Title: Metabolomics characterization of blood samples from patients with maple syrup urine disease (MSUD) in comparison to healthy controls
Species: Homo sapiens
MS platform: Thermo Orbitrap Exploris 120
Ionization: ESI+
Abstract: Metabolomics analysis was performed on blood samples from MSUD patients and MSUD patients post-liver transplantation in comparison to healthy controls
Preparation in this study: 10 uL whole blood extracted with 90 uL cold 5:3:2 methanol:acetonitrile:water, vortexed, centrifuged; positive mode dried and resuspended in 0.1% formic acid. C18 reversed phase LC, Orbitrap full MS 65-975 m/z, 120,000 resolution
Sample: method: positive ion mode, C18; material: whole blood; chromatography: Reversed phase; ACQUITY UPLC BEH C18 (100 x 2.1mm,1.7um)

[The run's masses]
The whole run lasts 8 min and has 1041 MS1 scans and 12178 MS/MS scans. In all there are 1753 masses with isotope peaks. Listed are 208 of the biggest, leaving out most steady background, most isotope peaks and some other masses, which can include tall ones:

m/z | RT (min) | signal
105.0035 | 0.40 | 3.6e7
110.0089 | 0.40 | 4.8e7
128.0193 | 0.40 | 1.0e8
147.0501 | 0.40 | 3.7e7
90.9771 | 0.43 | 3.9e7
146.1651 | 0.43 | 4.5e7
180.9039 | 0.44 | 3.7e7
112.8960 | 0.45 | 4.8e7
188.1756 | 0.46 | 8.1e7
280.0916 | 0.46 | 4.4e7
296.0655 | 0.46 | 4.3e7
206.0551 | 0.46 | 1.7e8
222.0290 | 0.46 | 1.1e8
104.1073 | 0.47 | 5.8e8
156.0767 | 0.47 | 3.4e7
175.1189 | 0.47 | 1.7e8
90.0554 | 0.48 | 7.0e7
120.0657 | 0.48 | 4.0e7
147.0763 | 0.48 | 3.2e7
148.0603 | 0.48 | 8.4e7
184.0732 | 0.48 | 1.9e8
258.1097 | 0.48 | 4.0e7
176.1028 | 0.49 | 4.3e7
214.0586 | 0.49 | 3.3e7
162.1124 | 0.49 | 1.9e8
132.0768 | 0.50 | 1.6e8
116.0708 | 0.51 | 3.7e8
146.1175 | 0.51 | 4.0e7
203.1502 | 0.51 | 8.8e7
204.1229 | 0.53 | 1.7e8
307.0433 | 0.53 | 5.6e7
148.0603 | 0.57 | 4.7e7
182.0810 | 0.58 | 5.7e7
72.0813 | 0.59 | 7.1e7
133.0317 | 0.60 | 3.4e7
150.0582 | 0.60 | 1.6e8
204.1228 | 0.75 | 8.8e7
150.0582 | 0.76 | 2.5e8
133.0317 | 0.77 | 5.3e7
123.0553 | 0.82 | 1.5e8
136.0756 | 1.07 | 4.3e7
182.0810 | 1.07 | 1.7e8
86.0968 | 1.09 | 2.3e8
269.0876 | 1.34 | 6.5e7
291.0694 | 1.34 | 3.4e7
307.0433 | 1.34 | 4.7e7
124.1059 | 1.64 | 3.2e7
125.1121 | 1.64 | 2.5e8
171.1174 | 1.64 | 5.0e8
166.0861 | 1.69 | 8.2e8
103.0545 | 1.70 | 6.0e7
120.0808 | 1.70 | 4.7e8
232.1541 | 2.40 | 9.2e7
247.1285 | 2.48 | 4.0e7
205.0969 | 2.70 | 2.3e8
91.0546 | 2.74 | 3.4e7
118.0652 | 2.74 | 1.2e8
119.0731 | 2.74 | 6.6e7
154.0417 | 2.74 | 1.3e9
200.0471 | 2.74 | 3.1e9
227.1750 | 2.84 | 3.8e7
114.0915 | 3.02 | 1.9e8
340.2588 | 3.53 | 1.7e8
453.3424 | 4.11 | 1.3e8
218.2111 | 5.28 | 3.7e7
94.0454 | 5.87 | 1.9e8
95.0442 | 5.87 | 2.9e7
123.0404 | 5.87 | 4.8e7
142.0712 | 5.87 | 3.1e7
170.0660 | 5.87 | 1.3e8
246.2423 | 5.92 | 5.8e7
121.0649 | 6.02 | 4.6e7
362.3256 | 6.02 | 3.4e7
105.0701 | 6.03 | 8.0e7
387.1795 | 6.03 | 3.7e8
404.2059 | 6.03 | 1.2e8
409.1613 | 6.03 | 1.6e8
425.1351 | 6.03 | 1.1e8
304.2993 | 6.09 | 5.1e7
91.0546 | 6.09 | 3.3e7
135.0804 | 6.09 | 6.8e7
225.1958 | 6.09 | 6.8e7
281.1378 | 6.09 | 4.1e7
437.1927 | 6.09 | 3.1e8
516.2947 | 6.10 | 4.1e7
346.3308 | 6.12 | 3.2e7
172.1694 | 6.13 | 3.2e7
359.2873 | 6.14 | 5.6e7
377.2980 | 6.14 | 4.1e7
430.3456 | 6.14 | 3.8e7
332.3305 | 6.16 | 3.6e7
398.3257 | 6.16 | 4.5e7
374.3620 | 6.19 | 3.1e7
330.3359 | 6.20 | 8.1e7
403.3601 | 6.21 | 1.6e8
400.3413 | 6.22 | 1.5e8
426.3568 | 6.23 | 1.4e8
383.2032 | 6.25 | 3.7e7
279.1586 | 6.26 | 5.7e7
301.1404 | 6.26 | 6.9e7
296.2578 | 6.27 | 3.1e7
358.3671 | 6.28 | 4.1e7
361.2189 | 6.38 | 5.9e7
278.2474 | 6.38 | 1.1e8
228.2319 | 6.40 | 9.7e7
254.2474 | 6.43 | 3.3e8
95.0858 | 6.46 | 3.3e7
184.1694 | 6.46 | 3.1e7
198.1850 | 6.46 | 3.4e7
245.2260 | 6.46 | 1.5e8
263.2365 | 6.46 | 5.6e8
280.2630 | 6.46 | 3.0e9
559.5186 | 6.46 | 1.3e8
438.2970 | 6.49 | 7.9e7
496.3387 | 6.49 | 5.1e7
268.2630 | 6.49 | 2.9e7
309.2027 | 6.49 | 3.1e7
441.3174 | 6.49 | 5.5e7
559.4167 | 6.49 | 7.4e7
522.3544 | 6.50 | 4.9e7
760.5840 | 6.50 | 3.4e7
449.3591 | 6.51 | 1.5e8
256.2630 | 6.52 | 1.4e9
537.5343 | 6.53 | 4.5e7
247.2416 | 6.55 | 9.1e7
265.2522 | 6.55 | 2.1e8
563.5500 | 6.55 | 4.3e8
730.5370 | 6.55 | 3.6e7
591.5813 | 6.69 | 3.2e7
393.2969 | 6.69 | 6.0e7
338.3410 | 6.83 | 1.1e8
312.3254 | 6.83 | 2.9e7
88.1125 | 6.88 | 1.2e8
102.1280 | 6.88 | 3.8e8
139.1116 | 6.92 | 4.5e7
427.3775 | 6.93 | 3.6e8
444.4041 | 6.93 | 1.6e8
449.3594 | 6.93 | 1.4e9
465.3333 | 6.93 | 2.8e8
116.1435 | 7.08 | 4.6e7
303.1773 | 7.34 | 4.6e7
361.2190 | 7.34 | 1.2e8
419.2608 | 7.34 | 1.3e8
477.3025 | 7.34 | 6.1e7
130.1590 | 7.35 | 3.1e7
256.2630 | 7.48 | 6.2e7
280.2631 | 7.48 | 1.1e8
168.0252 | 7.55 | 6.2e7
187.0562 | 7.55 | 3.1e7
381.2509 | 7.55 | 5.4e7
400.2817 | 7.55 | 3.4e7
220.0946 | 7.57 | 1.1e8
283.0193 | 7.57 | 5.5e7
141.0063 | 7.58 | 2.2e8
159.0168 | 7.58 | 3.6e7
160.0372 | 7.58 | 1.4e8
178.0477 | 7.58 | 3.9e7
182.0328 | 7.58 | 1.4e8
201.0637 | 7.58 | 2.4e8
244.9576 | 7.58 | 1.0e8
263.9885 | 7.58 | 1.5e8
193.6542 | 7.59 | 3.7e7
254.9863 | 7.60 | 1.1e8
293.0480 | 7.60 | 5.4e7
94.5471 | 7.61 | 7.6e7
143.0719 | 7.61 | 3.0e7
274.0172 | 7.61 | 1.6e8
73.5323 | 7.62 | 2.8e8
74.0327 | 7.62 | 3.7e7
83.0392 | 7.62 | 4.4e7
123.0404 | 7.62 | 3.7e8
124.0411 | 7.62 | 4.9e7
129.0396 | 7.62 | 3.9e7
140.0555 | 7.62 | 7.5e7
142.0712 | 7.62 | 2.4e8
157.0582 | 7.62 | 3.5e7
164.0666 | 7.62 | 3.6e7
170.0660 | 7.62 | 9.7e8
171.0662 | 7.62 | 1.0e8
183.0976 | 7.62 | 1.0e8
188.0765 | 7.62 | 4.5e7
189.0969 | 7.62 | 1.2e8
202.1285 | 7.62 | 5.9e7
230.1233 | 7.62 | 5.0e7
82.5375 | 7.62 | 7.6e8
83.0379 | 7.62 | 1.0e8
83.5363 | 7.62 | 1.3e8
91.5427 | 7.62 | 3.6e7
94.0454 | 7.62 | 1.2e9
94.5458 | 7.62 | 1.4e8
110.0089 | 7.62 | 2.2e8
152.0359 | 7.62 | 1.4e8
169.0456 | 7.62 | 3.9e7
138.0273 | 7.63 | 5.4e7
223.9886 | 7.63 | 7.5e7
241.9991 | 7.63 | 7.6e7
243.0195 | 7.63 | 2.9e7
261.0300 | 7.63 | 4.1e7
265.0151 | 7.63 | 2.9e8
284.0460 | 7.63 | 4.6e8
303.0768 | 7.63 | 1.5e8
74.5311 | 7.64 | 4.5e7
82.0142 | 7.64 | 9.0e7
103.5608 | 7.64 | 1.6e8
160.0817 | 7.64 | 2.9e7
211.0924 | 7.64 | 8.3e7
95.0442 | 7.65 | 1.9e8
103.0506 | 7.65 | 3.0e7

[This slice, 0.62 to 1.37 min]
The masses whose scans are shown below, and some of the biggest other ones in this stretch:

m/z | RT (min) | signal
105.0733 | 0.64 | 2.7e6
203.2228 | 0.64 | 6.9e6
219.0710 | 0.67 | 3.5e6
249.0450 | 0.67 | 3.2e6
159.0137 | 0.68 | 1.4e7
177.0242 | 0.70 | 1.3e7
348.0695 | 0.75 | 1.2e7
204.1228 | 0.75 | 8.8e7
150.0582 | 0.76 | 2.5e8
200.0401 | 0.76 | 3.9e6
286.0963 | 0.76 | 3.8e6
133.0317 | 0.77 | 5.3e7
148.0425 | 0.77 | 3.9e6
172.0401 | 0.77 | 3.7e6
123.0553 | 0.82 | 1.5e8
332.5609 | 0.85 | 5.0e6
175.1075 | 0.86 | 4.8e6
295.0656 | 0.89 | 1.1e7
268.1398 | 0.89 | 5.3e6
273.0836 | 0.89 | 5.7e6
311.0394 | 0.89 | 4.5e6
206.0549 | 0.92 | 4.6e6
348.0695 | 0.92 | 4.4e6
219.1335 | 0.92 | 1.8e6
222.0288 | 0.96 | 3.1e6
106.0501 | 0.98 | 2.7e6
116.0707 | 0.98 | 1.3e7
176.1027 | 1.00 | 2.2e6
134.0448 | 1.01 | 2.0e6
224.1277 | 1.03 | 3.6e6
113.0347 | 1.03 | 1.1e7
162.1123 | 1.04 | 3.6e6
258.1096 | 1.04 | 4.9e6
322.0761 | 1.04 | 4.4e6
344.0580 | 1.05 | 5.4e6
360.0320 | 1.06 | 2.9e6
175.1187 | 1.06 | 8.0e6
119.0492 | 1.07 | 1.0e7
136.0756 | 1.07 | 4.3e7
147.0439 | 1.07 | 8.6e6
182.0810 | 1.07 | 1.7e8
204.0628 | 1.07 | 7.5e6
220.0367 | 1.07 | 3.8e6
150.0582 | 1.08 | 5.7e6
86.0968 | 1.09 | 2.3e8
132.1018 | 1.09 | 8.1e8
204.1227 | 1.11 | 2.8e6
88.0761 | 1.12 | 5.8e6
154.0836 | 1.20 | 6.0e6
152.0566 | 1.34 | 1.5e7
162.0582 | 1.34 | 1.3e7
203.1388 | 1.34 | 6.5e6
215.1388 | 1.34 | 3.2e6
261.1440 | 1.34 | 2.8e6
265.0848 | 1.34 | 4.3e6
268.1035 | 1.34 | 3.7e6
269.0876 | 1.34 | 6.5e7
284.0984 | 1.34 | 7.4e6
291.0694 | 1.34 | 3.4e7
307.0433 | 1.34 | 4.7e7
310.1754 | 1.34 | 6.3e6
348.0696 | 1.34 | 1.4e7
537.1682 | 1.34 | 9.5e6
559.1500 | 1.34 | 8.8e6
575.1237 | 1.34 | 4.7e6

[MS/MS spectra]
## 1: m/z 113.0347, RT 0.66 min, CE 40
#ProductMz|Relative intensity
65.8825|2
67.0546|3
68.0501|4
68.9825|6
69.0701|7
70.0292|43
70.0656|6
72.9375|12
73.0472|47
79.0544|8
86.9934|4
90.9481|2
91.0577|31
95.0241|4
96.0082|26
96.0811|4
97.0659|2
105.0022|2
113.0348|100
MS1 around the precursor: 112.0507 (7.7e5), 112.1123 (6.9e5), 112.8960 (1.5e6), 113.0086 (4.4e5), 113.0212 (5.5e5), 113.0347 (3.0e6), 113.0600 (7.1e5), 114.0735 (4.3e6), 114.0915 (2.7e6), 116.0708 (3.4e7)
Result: The ion is C4H5N2O2+. The spectrum may be mixed.

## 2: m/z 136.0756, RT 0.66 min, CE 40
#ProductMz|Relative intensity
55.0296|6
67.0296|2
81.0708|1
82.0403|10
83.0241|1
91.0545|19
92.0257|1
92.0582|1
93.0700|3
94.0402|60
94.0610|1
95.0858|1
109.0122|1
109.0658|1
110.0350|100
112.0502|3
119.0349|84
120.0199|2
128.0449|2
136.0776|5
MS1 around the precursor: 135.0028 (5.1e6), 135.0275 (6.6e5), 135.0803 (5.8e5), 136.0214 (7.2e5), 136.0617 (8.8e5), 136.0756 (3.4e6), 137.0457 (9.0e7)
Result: The ion is C8H10NO+. This scan alone may not settle the call. Some main peaks are unassigned, so the spectrum may be mixed.

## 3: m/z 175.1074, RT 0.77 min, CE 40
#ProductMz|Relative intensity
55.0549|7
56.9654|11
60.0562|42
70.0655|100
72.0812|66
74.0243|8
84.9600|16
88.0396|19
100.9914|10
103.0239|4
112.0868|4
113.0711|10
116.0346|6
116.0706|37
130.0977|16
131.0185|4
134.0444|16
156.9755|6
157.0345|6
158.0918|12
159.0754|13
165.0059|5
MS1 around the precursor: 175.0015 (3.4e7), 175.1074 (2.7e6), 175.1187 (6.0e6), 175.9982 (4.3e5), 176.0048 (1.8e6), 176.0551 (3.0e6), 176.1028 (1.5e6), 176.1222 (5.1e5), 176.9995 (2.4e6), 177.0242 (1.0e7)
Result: [M+H]+ of C7H14N2O3; a weak lead is Gly-Val, CC(C)C(NC(=O)CN)C(=O)O or something close to it. Likely class: Carboxylic acids and derivatives. This scan alone may not settle the call. The spectrum may be mixed.
Structure candidates for C7H14N2O3 [M+H]+, most likely first: Gly-Val, CC(C)C(NC(=O)CN)C(=O)O: 40%; something else: 60%
Assigned peaks: m/z 55.0549 C4H7+; m/z 70.0655 C4H8N+; m/z 72.0812 C4H10N+; m/z 74.0243 C2H4NO2+; m/z 88.0396 C3H6NO2+; m/z 113.0711 C5H9N2O+; m/z 116.0346 C4H6NO3+; m/z 116.0706 C5H10NO2+

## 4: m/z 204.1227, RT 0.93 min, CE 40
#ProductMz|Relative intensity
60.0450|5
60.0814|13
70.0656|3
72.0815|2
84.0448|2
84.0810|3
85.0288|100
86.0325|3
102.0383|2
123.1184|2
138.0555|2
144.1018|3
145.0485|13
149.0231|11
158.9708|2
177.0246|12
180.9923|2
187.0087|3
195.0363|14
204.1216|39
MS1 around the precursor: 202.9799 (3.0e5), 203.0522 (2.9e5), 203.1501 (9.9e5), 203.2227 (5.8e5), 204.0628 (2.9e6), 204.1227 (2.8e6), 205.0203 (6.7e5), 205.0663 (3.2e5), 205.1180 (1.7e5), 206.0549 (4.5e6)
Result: The ion is C9H18NO4+. Likely class: Carboxylic acids and derivatives.
Assigned peaks: m/z 60.0450 C2H6NO+; m/z 60.0814 C3H10N+; m/z 85.0288 C4H5O2+; m/z 204.1216 C9H18NO4+ precursor

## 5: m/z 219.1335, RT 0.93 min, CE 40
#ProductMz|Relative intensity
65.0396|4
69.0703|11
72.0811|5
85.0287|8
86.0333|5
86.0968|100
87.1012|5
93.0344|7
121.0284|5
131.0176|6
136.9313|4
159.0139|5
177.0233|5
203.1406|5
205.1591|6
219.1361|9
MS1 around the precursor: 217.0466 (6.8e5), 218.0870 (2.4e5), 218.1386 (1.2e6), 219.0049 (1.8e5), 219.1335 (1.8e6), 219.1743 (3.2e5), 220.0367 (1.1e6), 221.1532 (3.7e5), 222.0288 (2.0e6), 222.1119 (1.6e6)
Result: Likely formula C9H18N2O4 ([M+H]+, ion C9H19N2O4+). This spectrum alone may not be enough to confirm it.
Structure candidates for C9H18N2O4 [M+H]+, most likely first: isoleucylserine, CCC(C)C(N)C(=O)NC(CO)C(=O)O: 12%; something else: 88%
Assigned peaks: m/z 65.0396 C5H5+; m/z 69.0703 C5H9+; m/z 72.0811 C4H10N+; m/z 85.0287 C4H5O2+; m/z 86.0968 C5H12N+; m/z 93.0344 C6H5O+; m/z 219.1361 C9H19N2O4+ precursor

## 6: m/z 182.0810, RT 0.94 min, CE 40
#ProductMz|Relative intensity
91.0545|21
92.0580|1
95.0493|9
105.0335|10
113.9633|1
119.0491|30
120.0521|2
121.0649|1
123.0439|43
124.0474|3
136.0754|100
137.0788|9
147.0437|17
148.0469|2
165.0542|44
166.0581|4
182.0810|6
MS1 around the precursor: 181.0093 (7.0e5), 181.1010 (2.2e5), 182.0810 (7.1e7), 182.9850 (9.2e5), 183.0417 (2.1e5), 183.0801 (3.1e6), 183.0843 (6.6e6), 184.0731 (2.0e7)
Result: The ion is C9H12NO3+.
Assigned peaks: m/z 91.0545 C7H7+; m/z 95.0493 C6H7O+; m/z 105.0335 C7H5O+; m/z 119.0491 C8H7O+; m/z 123.0439 C7H7O2+; m/z 136.0754 C8H10NO+; m/z 147.0437 C9H7O2+; m/z 165.0542 C9H9O3+; m/z 182.0810 C9H12NO3+ precursor

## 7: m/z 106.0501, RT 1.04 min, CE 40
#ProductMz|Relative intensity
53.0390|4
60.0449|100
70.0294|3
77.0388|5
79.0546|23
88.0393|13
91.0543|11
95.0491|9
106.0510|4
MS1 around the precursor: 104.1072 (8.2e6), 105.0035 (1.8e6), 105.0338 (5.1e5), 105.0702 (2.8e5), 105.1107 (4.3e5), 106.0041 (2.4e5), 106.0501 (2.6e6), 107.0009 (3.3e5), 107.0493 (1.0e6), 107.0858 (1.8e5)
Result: Likely SERINE, NC(CO)C(=O)O (C3H7NO3, [M+H]+). Likely class: Carboxylic acids and derivatives.
Structure candidates for C3H7NO3 [M+H]+, most likely first: SERINE, NC(CO)C(=O)O: 88%; something else: 12%
Assigned peaks: m/z 60.0449 C2H6NO+; m/z 88.0393 C3H6NO2+; m/z 106.0510 C3H8NO3+ precursor

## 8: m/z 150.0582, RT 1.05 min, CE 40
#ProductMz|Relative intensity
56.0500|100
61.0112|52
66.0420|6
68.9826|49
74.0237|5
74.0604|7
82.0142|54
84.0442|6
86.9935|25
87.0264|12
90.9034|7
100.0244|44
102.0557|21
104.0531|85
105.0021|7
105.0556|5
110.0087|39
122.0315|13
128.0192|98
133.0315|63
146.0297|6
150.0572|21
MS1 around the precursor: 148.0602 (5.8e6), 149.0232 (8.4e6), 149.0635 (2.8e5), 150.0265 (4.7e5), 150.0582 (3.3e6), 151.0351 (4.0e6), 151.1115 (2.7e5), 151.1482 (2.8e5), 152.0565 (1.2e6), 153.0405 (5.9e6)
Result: Methionine, CSCCC(N)C(=O)O; C5H11NO2S, [M+H]+. No standard was run. Likely class: Carboxylic acids and derivatives.
Structure candidates for C5H11NO2S [M+H]+, most likely first: Methionine, CSCCC(N)C(=O)O: 90%; something else: 10%
Assigned peaks: m/z 56.0500 C3H6N+; m/z 61.0112 C2H5S+; m/z 74.0237 C2H4NO2+; m/z 74.0604 C3H8NO+; m/z 84.0442 C4H6NO+; m/z 87.0264 C4H7S+; m/z 102.0557 C4H8NO2+; m/z 104.0531 C4H10NS+; m/z 133.0315 C5H9O2S+; m/z 150.0572 C5H12NO2S+ precursor

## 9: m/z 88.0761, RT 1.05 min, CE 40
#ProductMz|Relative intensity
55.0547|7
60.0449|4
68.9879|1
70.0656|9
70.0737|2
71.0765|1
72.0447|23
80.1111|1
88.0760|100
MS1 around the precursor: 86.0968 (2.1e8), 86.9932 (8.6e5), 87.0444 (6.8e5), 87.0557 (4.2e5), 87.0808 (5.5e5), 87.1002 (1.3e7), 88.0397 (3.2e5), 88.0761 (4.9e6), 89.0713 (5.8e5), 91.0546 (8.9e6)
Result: The ion is C4H10NO+.
Structure candidates for C4H9NO [M+H]+, most likely first: Isobutyramide, CC(C)C(N)=O: 34%; Dimethylacetamide, CC(=O)N(C)C: 17%; Butyramide, CCCC(N)=O: 13%; 2-amino-2-methylcyclopropan-1-ol, CC1(N)CC1O: 4%; butanal oxime, CCCC=NO: 4%; something else: 28%
Assigned peaks: m/z 60.0449 C2H6NO+; m/z 70.0656 C4H8N+; m/z 72.0447 C3H6NO+; m/z 88.0760 C4H10NO+ precursor

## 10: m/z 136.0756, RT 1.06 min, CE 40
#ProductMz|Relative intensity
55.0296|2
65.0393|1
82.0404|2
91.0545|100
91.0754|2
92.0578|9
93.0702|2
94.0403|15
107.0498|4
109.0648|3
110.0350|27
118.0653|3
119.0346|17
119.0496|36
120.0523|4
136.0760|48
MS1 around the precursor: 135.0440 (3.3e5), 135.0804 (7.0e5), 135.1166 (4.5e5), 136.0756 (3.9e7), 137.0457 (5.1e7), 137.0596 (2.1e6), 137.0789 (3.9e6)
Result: Elutes with scan 6, which has this ion among its fragments, so it may be a piece broken off in the ion source. From this scan alone: The ion is C8H10NO+. Possibly formed in the source.
Assigned peaks: m/z 91.0545 C7H7+; m/z 107.0498 C7H7O+; m/z 119.0496 C8H7O+; m/z 136.0760 C8H10NO+ precursor

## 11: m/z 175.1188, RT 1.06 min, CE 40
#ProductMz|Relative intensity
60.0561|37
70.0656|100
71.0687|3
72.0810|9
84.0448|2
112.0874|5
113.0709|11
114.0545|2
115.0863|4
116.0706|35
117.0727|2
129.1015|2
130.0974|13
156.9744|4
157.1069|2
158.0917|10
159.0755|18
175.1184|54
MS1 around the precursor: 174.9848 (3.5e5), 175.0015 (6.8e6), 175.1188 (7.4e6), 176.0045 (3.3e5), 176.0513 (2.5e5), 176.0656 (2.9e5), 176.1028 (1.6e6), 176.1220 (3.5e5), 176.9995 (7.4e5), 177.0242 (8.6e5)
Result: Putatively Arginine (C6H14N4O2, [M+H]+): N=C(N)NCCCC(N)C(=O)O.
Assigned peaks: m/z 70.0656 C4H8N+; m/z 72.0810 C4H10N+; m/z 112.0874 C5H10N3+; m/z 115.0863 C5H11N2O+; m/z 116.0706 C5H10NO2+ from *CCCC(N)C(=O)O; m/z 130.0974 C5H12N3O+; m/z 158.0917 C6H12N3O2+; m/z 175.1184 C6H15N4O2+ precursor

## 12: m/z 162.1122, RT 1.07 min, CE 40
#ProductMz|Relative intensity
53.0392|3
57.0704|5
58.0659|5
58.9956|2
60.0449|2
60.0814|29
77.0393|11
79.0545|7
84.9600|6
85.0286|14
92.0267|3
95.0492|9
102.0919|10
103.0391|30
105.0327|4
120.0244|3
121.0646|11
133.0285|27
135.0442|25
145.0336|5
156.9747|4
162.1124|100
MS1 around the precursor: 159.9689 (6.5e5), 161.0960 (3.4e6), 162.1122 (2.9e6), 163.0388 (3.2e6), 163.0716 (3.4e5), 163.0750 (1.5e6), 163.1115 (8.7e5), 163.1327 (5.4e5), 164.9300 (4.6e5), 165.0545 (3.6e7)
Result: The ion is C7H16NO3+. Likely class: Organonitrogen compounds.
Assigned peaks: m/z 53.0392 C4H5+; m/z 57.0704 C4H9+; m/z 58.0659 C3H8N+; m/z 60.0449 C2H6NO+; m/z 60.0814 C3H10N+; m/z 77.0393 C6H5+; m/z 79.0545 C6H7+; m/z 85.0286 C4H5O2+; m/z 95.0492 C6H7O+; m/z 102.0919 C5H12NO+; m/z 103.0391 C4H7O3+; m/z 162.1124 C7H16NO3+ precursor

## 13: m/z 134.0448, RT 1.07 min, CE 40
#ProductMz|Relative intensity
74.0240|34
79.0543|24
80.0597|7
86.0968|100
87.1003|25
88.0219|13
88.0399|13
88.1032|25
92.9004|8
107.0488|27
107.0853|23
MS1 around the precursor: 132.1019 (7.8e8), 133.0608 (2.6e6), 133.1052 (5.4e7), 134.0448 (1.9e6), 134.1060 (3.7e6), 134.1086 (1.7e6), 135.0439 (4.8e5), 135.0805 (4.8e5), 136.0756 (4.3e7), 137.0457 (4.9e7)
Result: The ion is C4H8NO4+. Some main peaks are unassigned, so the spectrum may be mixed. The spectrum may be mixed.

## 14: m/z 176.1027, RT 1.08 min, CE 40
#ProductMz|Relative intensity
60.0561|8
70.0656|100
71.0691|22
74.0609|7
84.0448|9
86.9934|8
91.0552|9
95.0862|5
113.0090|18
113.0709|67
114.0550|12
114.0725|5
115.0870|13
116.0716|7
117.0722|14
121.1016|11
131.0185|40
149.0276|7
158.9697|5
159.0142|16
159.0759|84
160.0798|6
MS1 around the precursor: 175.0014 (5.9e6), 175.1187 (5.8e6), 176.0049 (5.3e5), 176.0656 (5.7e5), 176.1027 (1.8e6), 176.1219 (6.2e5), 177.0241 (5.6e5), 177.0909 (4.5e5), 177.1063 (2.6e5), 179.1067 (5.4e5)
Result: Citrulline, NC(=O)NCCCC(N)C(=O)O; C6H13N3O3, [M+H]+. No standard was run. Likely class: Carboxylic acids and derivatives.
Structure candidates for C6H13N3O3 [M+H]+, most likely first: Citrulline, NC(=O)NCCCC(N)C(=O)O: 94%; something else: 6%
Assigned peaks: m/z 70.0656 C4H8N+; m/z 74.0609 C3H8NO+; m/z 84.0448 C4H6NO+; m/z 113.0709 C5H9N2O+; m/z 114.0550 C5H8NO2+; m/z 115.0870 C5H11N2O+; m/z 116.0716 C5H10NO2+ from *CCCC(N)C(=O)O; m/z 159.0759 C6H11N2O3+

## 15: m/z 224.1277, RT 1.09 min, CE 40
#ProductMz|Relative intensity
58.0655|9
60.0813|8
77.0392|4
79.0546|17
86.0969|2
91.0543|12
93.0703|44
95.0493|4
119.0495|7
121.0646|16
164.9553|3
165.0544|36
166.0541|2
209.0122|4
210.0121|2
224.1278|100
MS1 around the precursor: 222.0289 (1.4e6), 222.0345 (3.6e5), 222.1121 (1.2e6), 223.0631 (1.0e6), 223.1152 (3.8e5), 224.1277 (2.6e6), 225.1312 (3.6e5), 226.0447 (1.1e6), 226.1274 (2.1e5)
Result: The ion is C12H18NO3+.
Structure candidates for C12H18NO3 [M]+, most likely first: tyrosine betaine, C[N+](C)(C)C(Cc1ccc(O)cc1)C(=O)O: 10%; C[N+](C)(C)CC(OC(=O)O)c1ccccc1 (in silico): 5%; something else: 85%
Assigned peaks: m/z 58.0655 C3H8N+; m/z 60.0813 C3H10N+; m/z 77.0392 C6H5+; m/z 79.0546 C6H7+; m/z 86.0969 C5H12N+; m/z 91.0543 C7H7+; m/z 93.0703 C7H9+; m/z 95.0493 C6H7O+; m/z 119.0495 C8H7O+; m/z 121.0646 C8H9O+; m/z 165.0544 C9H9O3+; m/z 224.1278 C12H18NO3+ precursor

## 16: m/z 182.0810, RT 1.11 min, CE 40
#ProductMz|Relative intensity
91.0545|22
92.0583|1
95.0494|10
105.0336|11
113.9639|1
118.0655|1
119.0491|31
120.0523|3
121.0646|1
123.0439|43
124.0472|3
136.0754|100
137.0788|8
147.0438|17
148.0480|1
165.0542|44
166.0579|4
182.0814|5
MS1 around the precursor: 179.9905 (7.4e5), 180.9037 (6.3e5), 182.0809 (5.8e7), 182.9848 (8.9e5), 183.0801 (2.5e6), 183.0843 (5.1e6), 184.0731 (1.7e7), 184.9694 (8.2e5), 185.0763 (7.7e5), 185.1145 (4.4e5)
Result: The ion is C9H12NO3+.
Assigned peaks: m/z 91.0545 C7H7+; m/z 95.0494 C6H7O+; m/z 105.0336 C7H5O+; m/z 119.0491 C8H7O+; m/z 123.0439 C7H7O2+; m/z 136.0754 C8H10NO+; m/z 147.0438 C9H7O2+; m/z 165.0542 C9H9O3+; m/z 182.0814 C9H12NO3+ precursor

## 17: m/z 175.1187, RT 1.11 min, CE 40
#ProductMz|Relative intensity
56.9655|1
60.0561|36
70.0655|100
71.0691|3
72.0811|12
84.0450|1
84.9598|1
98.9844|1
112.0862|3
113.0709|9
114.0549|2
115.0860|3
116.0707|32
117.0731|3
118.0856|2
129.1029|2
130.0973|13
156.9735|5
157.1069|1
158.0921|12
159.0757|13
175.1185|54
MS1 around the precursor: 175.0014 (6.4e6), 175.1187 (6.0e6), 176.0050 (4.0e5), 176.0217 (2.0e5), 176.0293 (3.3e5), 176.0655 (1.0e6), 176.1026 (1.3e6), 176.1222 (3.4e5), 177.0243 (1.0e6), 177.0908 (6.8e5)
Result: [M+H]+, C6H14N4O2, N=C(N)NCCCC(N)C(=O)O, Arginine [level 2].
Assigned peaks: m/z 70.0655 C4H8N+; m/z 72.0811 C4H10N+; m/z 112.0862 C5H10N3+; m/z 116.0707 C5H10NO2+ from *CCCC(N)C(=O)O; m/z 130.0973 C5H12N3O+; m/z 158.0921 C6H12N3O2+; m/z 175.1185 C6H15N4O2+ precursor

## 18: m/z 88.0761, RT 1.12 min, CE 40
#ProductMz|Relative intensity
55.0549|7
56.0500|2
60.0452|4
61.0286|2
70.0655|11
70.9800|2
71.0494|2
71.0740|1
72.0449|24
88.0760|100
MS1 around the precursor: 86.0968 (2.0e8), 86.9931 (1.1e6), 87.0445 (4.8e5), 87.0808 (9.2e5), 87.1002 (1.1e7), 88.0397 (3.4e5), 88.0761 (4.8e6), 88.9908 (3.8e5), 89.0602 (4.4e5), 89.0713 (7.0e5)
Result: The ion is C4H10NO+.
Structure candidates for C4H9NO [M+H]+, most likely first: Isobutyramide, CC(C)C(N)=O: 34%; Dimethylacetamide, CC(=O)N(C)C: 17%; Butyramide, CCCC(N)=O: 13%; 2-amino-2-methylcyclopropan-1-ol, CC1(N)CC1O: 4%; butanal oxime, CCCC=NO: 4%; something else: 28%
Assigned peaks: m/z 56.0500 C3H6N+; m/z 60.0452 C2H6NO+; m/z 70.0655 C4H8N+; m/z 71.0494 C4H7O+; m/z 72.0449 C3H6NO+; m/z 88.0760 C4H10NO+ precursor

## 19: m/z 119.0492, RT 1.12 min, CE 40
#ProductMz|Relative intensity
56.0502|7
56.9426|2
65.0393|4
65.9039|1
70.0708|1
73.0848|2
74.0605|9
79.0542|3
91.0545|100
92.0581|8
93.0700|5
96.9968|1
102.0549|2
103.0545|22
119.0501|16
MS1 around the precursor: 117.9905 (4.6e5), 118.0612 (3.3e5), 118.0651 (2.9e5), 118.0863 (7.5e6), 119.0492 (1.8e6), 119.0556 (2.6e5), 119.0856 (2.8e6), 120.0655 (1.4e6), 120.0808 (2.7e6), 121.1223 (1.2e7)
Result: Comes out with scan 6, whose fragments include this mass, so it may be a piece broken off in the ion source. Without that clue: The ion is C8H7O+.
Assigned peaks: m/z 91.0545 C7H7+; m/z 119.0501 C8H7O+ precursor

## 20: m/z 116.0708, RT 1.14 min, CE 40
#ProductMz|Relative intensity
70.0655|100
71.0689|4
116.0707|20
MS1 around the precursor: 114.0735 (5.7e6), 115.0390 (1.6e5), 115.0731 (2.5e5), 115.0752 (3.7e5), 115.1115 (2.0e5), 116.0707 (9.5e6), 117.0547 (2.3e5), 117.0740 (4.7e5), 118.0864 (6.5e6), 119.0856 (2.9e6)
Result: The ion is C5H10NO2+. Possibly formed in the source.
Assigned peaks: m/z 70.0655 C4H8N+; m/z 116.0707 C5H10NO2+ precursor

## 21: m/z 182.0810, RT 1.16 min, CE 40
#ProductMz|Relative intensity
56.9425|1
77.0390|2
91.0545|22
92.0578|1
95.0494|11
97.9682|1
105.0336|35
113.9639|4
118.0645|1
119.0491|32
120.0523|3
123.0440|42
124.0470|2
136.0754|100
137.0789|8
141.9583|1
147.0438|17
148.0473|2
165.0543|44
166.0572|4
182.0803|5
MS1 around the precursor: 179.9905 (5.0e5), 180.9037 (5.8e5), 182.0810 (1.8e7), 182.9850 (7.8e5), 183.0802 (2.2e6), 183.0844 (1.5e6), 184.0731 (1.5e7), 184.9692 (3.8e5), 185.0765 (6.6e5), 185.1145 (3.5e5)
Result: The ion is C9H12NO3+. Likely class: Carboxylic acids and derivatives.
Assigned peaks: m/z 91.0545 C7H7+; m/z 95.0494 C6H7O+; m/z 105.0336 C7H5O+; m/z 119.0491 C8H7O+; m/z 123.0440 C7H7O2+; m/z 136.0754 C8H10NO+; m/z 147.0438 C9H7O2+; m/z 165.0543 C9H9O3+; m/z 182.0803 C9H12NO3+ precursor

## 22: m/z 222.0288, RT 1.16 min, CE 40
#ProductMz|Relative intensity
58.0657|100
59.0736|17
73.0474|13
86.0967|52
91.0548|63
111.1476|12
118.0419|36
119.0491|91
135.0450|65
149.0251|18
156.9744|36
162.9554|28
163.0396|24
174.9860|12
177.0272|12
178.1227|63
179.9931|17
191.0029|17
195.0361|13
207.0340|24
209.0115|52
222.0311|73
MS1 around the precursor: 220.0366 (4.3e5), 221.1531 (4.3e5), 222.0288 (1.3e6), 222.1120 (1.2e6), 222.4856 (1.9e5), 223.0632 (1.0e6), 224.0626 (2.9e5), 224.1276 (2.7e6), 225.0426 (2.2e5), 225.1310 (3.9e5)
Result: The ion is C5H14KNO4P+. This ion alone may not settle the call.
Assigned peaks: m/z 58.0657 C3H8N+; m/z 86.0967 C5H12N+; m/z 162.9554 C2H5KO4P+; m/z 222.0311 C5H14KNO4P+ precursor

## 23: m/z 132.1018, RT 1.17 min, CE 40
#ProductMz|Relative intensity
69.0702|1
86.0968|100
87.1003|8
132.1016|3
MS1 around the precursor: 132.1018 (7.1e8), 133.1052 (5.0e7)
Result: Likely formula C6H13NO2 ([M+H]+, ion C6H14NO2+). Likely class: Carboxylic acids and derivatives.
Structure candidates for C6H13NO2 [M+H]+, most likely first: Leucine, CC(C)CC(N)C(=O)O: 28%; Isoleucine, CCC(C)C(N)C(=O)O: 8%; something else: 64%
Assigned peaks: m/z 86.0968 C5H12N+; m/z 132.1016 C6H14NO2+ precursor

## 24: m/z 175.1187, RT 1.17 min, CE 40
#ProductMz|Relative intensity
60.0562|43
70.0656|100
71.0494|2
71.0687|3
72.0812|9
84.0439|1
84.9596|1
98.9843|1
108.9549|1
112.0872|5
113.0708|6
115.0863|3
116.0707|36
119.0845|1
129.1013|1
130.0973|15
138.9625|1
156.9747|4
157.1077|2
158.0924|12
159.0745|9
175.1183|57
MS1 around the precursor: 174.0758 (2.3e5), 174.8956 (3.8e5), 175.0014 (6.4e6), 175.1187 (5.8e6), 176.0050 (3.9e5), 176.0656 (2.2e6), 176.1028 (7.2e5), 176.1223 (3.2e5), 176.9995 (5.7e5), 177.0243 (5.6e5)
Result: Arginine, C6H14N4O2, [M+H]+, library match (level 2). SMILES N=C(N)NCCCC(N)C(=O)O. Class: Organic acids and derivatives > Carboxylic acids and derivatives.
Assigned peaks: m/z 70.0656 C4H8N+; m/z 71.0494 C4H7O+; m/z 72.0812 C4H10N+; m/z 112.0872 C5H10N3+; m/z 116.0707 C5H10NO2+ from *CCCC(N)C(=O)O; m/z 130.0973 C5H12N3O+; m/z 158.0924 C6H12N3O2+; m/z 175.1183 C6H15N4O2+ precursor

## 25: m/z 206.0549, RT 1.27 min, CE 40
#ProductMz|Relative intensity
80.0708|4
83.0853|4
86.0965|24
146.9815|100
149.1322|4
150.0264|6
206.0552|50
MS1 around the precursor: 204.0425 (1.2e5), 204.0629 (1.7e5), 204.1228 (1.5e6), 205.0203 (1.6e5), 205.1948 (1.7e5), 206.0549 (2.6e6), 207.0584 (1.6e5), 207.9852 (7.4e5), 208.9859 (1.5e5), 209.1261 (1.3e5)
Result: Likely Phosphocholine, C[N+](C)(C)CCOP(=O)([O-])O (C5H14NO4P, [M+Na]+).
Structure candidates for C5H14NO4P [M+Na]+, most likely first: Phosphocholine, C[N+](C)(C)CCOP(=O)([O-])O: 77%; something else: 23%
Assigned peaks: m/z 86.0965 C5H12N+; m/z 146.9815 C2H5NaO4P+; m/z 206.0552 C5H14NNaO4P+ precursor

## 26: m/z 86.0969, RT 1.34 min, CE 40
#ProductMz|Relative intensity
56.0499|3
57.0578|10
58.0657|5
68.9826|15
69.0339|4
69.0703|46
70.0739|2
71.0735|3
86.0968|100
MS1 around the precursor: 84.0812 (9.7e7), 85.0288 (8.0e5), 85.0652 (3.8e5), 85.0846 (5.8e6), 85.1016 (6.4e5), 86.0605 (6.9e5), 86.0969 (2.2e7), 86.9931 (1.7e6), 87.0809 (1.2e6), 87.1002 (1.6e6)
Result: Comes out with scan 23, whose fragments include this mass, so it may be a piece formed before the scan. Going by this scan only: Losses from the precursor: NH3 to 69.0703. Low-mass fragments fit 69.0703 C5H9+, 58.0657 C3H8N+, 56.0499 C3H6N+.

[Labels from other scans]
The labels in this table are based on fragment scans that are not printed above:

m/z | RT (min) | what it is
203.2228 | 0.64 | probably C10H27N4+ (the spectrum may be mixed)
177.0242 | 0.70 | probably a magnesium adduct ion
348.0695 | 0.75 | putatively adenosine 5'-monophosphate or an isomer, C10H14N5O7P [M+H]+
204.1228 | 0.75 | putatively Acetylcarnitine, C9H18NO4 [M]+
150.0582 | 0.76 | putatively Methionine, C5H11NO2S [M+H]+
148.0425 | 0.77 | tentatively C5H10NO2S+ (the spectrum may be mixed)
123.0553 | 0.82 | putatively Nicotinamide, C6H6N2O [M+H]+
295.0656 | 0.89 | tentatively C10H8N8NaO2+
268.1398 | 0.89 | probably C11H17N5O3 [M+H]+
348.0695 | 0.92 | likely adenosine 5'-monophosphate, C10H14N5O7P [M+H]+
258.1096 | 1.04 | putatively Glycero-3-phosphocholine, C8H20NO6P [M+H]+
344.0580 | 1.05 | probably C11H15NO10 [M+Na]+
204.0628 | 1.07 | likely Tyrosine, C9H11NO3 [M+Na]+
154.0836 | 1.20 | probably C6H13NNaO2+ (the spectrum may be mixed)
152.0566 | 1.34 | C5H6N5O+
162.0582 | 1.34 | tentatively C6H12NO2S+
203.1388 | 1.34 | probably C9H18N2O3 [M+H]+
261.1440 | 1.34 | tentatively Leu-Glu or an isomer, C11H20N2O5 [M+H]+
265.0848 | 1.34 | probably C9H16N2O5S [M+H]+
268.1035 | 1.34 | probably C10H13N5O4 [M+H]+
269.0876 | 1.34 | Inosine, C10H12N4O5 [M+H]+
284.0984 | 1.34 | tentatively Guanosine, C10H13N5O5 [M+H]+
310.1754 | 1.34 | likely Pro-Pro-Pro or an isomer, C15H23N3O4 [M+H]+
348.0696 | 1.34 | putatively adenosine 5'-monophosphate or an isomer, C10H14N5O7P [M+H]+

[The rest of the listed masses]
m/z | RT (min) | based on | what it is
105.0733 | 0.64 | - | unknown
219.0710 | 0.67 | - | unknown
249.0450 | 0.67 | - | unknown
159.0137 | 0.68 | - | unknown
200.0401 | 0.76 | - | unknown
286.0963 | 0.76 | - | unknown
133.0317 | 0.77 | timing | probably [M+H-NH3]+ of the molecule that gives 150.0582 (putatively Methionine)
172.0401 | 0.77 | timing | probably [M+Na]+ of the molecule that gives 150.0582 (putatively Methionine)
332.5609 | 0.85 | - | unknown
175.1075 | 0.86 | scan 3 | tentatively Gly-Val or an isomer, C7H14N2O3 [M+H]+ (the spectrum may be mixed)
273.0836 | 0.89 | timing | probably [M+H]+ of the molecule that gives 295.0656 (tentatively C10H8N8O2)
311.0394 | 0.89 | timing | probably [M+K]+ of the molecule that gives 295.0656 (tentatively C10H8N8O2)
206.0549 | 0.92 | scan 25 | likely Phosphocholine, C5H14NO4P [M+Na]+
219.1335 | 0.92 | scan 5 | probably C9H18N2O4 [M+H]+
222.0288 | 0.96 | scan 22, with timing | probably [M+K]+ of the molecule that gives 206.0549 (likely Phosphocholine)
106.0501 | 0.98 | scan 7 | likely SERINE, C3H7NO3 [M+H]+
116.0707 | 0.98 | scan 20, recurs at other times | C5H10NO2+ (perhaps background, or a peak's tail)
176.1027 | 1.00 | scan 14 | Citrulline, C6H13N3O3 [M+H]+
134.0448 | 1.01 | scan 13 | probably C4H8NO4+ (the spectrum may be mixed)
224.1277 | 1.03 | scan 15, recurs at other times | C12H18NO3+ (perhaps background, or a peak's tail)
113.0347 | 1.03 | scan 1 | probably C4H5N2O2+ (the spectrum may be mixed)
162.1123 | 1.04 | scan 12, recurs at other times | C7H16NO3+ (perhaps background, or a peak's tail)
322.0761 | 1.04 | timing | probably [M+H]+ of the molecule that gives 344.0580 (C11H15NO10)
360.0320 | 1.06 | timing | probably [M+K]+ of the molecule that gives 344.0580 (C11H15NO10)
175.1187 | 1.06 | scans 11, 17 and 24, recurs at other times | putatively Arginine, C6H14N4O2 [M+H]+ (perhaps background, or a peak's tail)
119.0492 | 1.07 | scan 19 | C8H7O+
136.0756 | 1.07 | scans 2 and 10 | probably C8H10NO+ (the spectrum may be mixed)
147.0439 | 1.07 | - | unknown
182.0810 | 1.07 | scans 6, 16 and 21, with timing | probably [M+H]+ of the molecule that gives 204.0628 (likely Tyrosine)
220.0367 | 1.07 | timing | probably [M+K]+ of the molecule that gives 204.0628 (likely Tyrosine)
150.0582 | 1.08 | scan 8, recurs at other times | Methionine, C5H11NO2S [M+H]+ (perhaps background, or a peak's tail)
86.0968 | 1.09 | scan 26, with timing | probably an in-source fragment of the molecule that gives 132.1018 (C6H13NO2)
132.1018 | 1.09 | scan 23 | probably C6H13NO2 [M+H]+
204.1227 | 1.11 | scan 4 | C9H18NO4+
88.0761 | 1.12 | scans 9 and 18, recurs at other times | C4H10NO+ (perhaps background, or a peak's tail)
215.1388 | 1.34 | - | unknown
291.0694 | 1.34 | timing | probably [M+Na]+ of the molecule that gives 269.0876 (Inosine)
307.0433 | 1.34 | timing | probably [M+K]+ of the molecule that gives 269.0876 (Inosine)
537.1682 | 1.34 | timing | probably [2M+H]+ of the molecule that gives 269.0876 (Inosine)
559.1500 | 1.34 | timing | probably [2M+Na]+ of the molecule that gives 269.0876 (Inosine)
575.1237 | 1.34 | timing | probably [2M+K]+ of the molecule that gives 269.0876 (Inosine)

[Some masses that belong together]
- At 0.76 min, 3 masses probably come from one molecule, putatively Methionine (C5H11NO2S): 150.0582 [M+H]+, 172.0401 [M+Na]+ and 133.0317 [M+H-NH3]+.
- At 0.89 min, 3 masses probably come from one molecule, C10H8N8O2: 295.0656 [M+Na]+, 273.0836 [M+H]+ and 311.0394 [M+K]+.
- At 0.92 min, 2 masses probably come from one molecule, likely Phosphocholine (C5H14NO4P): 206.0549 [M+Na]+ and 222.0288 [M+K]+.
- At 1.05 min, 3 masses probably come from one molecule, C11H15NO10: 344.0580 [M+Na]+, 322.0761 [M+H]+ and 360.0320 [M+K]+.
- At 1.07 min, 3 masses probably come from one molecule, likely Tyrosine (C9H11NO3): 204.0628 [M+Na]+, 182.0810 [M+H]+ and 220.0367 [M+K]+.
- At 1.09 min, 2 masses probably come from one molecule, C6H13NO2: 132.1018 [M+H]+ and 86.0968 fragment.
- At 1.34 min, 6 masses probably come from one molecule, Inosine (C10H12N4O5): 269.0876 [M+H]+, 291.0694 [M+Na]+, 307.0433 [M+K]+, 537.1682 [2M+H]+, 559.1500 [2M+Na]+ and 575.1237 [2M+K]+.